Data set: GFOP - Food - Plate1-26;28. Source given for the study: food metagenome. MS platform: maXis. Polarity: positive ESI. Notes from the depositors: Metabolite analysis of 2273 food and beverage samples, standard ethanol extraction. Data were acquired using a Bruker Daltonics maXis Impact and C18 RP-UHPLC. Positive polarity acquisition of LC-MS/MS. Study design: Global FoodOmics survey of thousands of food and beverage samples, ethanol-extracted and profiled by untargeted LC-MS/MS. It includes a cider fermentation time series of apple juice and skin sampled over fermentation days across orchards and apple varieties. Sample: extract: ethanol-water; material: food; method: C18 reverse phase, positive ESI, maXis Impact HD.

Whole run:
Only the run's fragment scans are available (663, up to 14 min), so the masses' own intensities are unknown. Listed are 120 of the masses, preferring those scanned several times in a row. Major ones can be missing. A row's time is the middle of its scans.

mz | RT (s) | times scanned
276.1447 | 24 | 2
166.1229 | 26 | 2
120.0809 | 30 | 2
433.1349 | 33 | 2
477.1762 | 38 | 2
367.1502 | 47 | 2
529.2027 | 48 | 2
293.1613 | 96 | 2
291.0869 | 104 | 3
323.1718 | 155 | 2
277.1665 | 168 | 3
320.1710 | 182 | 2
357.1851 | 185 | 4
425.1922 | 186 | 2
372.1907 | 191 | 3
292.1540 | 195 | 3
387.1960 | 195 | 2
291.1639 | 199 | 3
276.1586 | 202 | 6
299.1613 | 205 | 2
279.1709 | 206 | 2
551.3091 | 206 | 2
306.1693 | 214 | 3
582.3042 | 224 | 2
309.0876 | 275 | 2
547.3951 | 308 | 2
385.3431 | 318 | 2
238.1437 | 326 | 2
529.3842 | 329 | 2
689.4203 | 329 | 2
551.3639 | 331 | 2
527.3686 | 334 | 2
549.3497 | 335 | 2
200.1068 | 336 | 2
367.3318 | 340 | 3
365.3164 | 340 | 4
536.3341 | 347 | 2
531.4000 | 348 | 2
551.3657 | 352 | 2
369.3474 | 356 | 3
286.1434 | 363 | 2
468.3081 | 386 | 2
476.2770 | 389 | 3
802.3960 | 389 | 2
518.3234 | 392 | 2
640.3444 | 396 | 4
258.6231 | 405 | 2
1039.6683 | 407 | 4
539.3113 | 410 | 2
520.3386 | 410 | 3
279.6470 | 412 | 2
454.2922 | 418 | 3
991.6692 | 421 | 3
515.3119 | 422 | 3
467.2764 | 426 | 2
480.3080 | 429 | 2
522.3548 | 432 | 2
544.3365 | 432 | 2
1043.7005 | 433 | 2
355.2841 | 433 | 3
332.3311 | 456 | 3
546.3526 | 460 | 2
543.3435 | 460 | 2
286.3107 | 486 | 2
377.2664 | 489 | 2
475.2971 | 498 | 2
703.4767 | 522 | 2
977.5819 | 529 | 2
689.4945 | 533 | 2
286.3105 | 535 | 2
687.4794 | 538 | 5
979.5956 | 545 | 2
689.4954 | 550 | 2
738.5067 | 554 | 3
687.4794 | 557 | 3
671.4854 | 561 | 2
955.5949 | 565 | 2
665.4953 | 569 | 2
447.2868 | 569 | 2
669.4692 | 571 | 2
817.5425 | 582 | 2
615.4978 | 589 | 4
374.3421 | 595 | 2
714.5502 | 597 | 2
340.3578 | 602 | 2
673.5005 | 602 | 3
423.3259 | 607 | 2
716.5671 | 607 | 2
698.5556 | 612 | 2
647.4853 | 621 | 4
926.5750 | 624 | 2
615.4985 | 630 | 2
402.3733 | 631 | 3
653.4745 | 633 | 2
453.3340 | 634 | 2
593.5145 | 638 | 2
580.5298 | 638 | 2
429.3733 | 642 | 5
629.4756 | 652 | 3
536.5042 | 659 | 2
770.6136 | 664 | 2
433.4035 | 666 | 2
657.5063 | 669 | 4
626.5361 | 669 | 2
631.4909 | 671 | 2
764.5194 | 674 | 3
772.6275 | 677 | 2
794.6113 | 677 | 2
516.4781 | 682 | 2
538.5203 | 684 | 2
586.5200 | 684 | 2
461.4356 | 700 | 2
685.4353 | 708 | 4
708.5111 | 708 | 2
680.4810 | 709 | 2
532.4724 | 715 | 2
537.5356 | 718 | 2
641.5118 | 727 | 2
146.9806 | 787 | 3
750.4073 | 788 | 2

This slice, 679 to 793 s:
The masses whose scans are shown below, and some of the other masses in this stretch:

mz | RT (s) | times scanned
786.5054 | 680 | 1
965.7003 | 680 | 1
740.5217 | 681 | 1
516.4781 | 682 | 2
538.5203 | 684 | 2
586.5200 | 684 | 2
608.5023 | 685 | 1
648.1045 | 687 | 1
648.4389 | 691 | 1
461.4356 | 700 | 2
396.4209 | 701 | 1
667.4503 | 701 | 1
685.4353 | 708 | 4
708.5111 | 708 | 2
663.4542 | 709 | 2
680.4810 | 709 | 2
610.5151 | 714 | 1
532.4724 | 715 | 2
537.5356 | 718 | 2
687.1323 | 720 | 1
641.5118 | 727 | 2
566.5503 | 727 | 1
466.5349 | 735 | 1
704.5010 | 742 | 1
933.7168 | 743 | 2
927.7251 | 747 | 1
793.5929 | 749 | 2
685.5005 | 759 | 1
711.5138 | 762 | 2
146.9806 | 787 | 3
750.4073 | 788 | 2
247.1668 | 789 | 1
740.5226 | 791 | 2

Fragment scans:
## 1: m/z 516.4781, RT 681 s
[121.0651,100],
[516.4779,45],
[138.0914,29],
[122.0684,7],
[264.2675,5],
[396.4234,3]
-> C34H61NO2, [M+H]+, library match (level 2). SMILES C(CCCCCCCCCCCCCCCCCCCCCC)CCC(=O)NCCc1ccc(O)cc1 Chain, branch and double-bond positions are not determined. Compound class: Phenols.
Assigned peaks:
  121.0651 C8H9O+
  138.0914 C8H12NO+
  516.4779 precursor

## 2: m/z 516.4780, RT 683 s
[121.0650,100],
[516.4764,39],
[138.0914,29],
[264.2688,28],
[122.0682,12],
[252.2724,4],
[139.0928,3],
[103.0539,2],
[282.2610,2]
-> [M+H]+ of C34H61NO2; a weak lead is N-[2-(4-hydroxyphenyl)ethyl]hexacosanamide, CCCCCCCCCCCCCCCCCCCCCCCCCC(=O)NCCc1ccc(O)cc1 or something close to it. Estimated probability 0.55. Class: Phenols.
Assigned peaks:
  121.0650 C8H9O+
  138.0914 C8H12NO+
  264.2688 C18H34N+
  516.4764 precursor

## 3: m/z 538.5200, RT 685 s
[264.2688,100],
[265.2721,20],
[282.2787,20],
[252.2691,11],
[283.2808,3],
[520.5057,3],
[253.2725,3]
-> [M+H]+ of Cer 18:1;O2/16:0, C34H67NO3 (rule-based lipid annotation).
Assigned peaks:
  252.2691 C17H34N+
  264.2688 C18H34N+
  282.2787 C18H36NO+

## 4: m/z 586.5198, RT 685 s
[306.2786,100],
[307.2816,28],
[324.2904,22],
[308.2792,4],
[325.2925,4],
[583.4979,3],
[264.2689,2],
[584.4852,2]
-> Likely formula C38H67NO3 ([M+H]+, ion C38H68NO3+). Estimated probability 0.94. Class: Fatty Acyls.
Assigned peaks:
  306.2786 C20H36NO+
  324.2904 C20H38NO2+
Chance of each structure for C38H67NO3 [M+H]+:
  18% CCCCCC=CCC=CCCCCCCCC(=O)NCCOC(=O)CCCCCCCC=CCC=CCCCCC (in silico)
  4% CCCCCC=CCC=CCCCCCCCC(=O)N(CCO)C(=O)CCCCCCCC=CCC=CCCCCC
  78% other

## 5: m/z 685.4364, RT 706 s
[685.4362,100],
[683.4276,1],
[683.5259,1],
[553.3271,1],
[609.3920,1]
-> Best ion formula, uncertain: C42H63NaO4P+. This ion alone may not settle the call.

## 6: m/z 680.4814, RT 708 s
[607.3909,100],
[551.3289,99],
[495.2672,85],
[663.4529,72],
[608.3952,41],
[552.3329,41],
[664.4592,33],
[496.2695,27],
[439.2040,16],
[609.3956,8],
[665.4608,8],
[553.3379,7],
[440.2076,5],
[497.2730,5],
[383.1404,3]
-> Likely Tris(2,4-di-tert-butylphenyl)phosphate, CC(C)(C)c1ccc(OP(=O)(Oc2ccc(C(C)(C)C)cc2C(C)(C)C)Oc2ccc(C(C)(C)C)cc2C(C)(C)C)c(C(C)(C)C)c1 (C42H63O4P, [M+NH4]+). Estimated probability 0.80. Class: Organic phosphoric acids and derivatives.
Assigned peaks:
  439.2040 C26H32O4P+
  495.2672 C30H40O4P+
  551.3289 C34H48O4P+
  607.3909 C38H56O4P+
  663.4529 C42H64O4P+
Chance of each structure for C42H63O4P [M+NH4]+:
  80% Tris(2,4-di-tert-butylphenyl)phosphate, CC(C)(C)c1ccc(OP(=O)(Oc2ccc(C(C)(C)C)cc2C(C)(C)C)Oc2ccc(C(C)(C)C)cc2C(C)(C)C)c(C(C)(C)C)c1
  20% other

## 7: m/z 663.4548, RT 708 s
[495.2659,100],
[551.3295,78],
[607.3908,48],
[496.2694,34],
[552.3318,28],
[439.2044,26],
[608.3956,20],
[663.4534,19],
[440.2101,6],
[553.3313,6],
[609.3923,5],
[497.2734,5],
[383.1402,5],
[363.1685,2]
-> Comes out with scan 6, and the two masses fit one molecule, C42H63O4P, as [M+NH4]+ there and [M+H]+ here. Tris(2,4-di-tert-butylphenyl)phosphate, C42H63O4P, [M+H]+, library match (level 2). SMILES CC(C)(C)c1ccc(OP(=O)(Oc2ccc(C(C)(C)C)cc2C(C)(C)C)Oc2ccc(C(C)(C)C)cc2C(C)(C)C)c(C(C)(C)C)c1. Belongs to Organic phosphoric acids and derivatives.
Assigned peaks:
  383.1402 C22H24O4P+
  439.2044 C26H32O4P+
  495.2659 C30H40O4P+
  551.3295 C34H48O4P+
  607.3908 C38H56O4P+
  663.4534 precursor

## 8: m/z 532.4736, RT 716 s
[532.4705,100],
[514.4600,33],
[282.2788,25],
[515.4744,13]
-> Composition C34H62NO3+; not identified further. Estimated probability 0.99.
Assigned peaks:
  282.2788 C18H36NO+
  514.4600 C34H60NO2+
  532.4705 precursor
Chance of each structure for C34H61NO3 [M+H]+:
  11% N-(2-hydroxyethyl)-11-(3-pentadecylphenoxy)undecanamide, CCCCCCCCCCCCCCCc1cccc(OCCCCCCCCCCC(=O)NCCO)c1
  89% other

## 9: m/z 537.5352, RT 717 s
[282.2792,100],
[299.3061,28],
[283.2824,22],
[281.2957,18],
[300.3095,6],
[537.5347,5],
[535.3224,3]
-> [M+H]+ of C34H68N2O2; a weak lead is N-[2-(hexadecanoylamino)ethyl]hexadecanamide, CCCCCCCCCCCCCCCC(=O)NCCNC(=O)CCCCCCCCCCCCCCC or something close to it. Estimated probability 0.68. Class: Fatty Acyls.
Assigned peaks:
  281.2957 C18H37N2+
  282.2792 C18H36NO+
  299.3061 C18H39N2O+
  537.5347 precursor

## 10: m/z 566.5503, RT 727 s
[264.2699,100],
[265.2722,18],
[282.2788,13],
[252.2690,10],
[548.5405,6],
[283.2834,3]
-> Cer 18:1;O2/18:0, C36H71NO3, [M+H]+; ceramide by its class-specific fragments.
Assigned peaks:
  252.2690 C17H34N+
  264.2699 C18H34N+
  282.2788 C18H36NO+
  548.5405 C36H70NO2+

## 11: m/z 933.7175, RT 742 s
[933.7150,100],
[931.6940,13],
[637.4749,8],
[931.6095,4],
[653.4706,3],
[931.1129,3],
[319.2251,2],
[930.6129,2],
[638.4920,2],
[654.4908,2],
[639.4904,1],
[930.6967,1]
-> Best ion formula, uncertain: C57H98NaO8+. A better scan would help confirm this.

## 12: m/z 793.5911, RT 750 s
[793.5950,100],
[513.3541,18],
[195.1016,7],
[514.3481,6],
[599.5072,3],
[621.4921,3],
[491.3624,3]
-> Likely formula C48H82O7 ([M+Na]+, ion C48H82NaO7+). Estimated probability 0.75.
Assigned peaks:
  195.1016 C11H15O3+
  513.3541 C30H50NaO5+
  793.5950 precursor

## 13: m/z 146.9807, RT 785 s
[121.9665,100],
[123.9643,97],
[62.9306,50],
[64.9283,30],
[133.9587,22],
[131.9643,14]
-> Reads as inorganic or metal-containing ion. Estimated probability 0.80.

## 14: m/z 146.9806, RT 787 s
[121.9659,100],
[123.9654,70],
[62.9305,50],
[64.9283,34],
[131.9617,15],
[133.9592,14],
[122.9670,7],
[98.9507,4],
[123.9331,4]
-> Reads as inorganic or metal-containing ion. Estimated probability 0.80.

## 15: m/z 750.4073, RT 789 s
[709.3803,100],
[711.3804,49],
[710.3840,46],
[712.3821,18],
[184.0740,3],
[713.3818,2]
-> Tentative formulas, best first: C39H60NO13+, score 0.19.

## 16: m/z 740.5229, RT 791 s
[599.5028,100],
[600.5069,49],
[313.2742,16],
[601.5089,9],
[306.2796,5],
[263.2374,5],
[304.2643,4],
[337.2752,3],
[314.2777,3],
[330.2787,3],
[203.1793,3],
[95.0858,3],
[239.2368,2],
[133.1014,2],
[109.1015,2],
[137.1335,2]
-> Level 3: PE 36:4 | C41H74NO8P | [M+H]+.
Assigned peaks:
  263.2374 C18H31O+
  306.2796 C20H36NO+
  313.2742 C19H37O3+
  599.5028 C39H67O4+

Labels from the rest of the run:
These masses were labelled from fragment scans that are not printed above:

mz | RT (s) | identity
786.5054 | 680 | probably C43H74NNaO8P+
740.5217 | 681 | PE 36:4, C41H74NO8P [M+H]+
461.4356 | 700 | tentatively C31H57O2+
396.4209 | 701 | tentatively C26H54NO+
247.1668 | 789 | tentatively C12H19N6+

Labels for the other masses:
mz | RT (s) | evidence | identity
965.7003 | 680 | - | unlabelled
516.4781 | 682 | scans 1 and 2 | putatively CCCCCCCCCCCCCCCCCCCCCCCCCC(=O)NCCc1ccc(O)cc1 or an isomer, C34H61NO2 [M+H]+
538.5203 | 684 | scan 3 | Cer 18:1;O2/16:0, C34H67NO3 [M+H]+
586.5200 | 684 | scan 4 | probably C38H67NO3 [M+H]+
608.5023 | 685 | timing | probably [M+Na]+ of the molecule that gives 586.5200 (C38H67NO3)
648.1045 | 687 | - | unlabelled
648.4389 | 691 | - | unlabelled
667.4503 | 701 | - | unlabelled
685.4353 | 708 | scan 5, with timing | probably [M+Na]+ of the molecule that gives 663.4542 (putatively Tris(2,4-di-tert-butylphenyl)phosphate), usually a lab contaminant
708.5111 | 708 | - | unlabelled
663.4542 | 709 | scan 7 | putatively Tris(2,4-di-tert-butylphenyl)phosphate, C42H63O4P [M+H]+, usually a lab contaminant
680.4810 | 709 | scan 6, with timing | probably [M+NH4]+ of the molecule that gives 663.4542 (putatively Tris(2,4-di-tert-butylphenyl)phosphate), usually a lab contaminant
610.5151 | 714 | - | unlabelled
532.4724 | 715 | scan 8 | C34H62NO3+
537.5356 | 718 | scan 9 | tentatively N-[2-(hexadecanoylamino)ethyl]hexadecanamide or an isomer, C34H68N2O2 [M+H]+, usually a lab contaminant
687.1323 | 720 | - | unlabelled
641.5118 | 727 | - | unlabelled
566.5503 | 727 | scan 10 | Cer 18:1;O2/18:0, C36H71NO3 [M+H]+
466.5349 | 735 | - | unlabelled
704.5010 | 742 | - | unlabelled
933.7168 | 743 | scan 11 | tentatively C57H98NaO8+
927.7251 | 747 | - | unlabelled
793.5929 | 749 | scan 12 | probably C48H82O7 [M+Na]+
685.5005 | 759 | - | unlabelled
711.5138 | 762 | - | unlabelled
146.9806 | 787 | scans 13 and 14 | probably an inorganic or metal-containing ion
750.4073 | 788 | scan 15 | unlabelled
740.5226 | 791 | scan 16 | PE 36:4, C41H74NO8P [M+H]+

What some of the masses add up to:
- At 684 s, 2 masses probably come from one molecule, C38H67NO3: 586.5200 [M+H]+ and 608.5023 [M+Na]+.
- At 709 s, 3 masses probably come from one molecule, putatively Tris(2,4-di-tert-butylphenyl)phosphate (C42H63O4P), usually a lab contaminant: 663.4542 [M+H]+, 685.4353 [M+Na]+ and 680.4810 [M+NH4]+.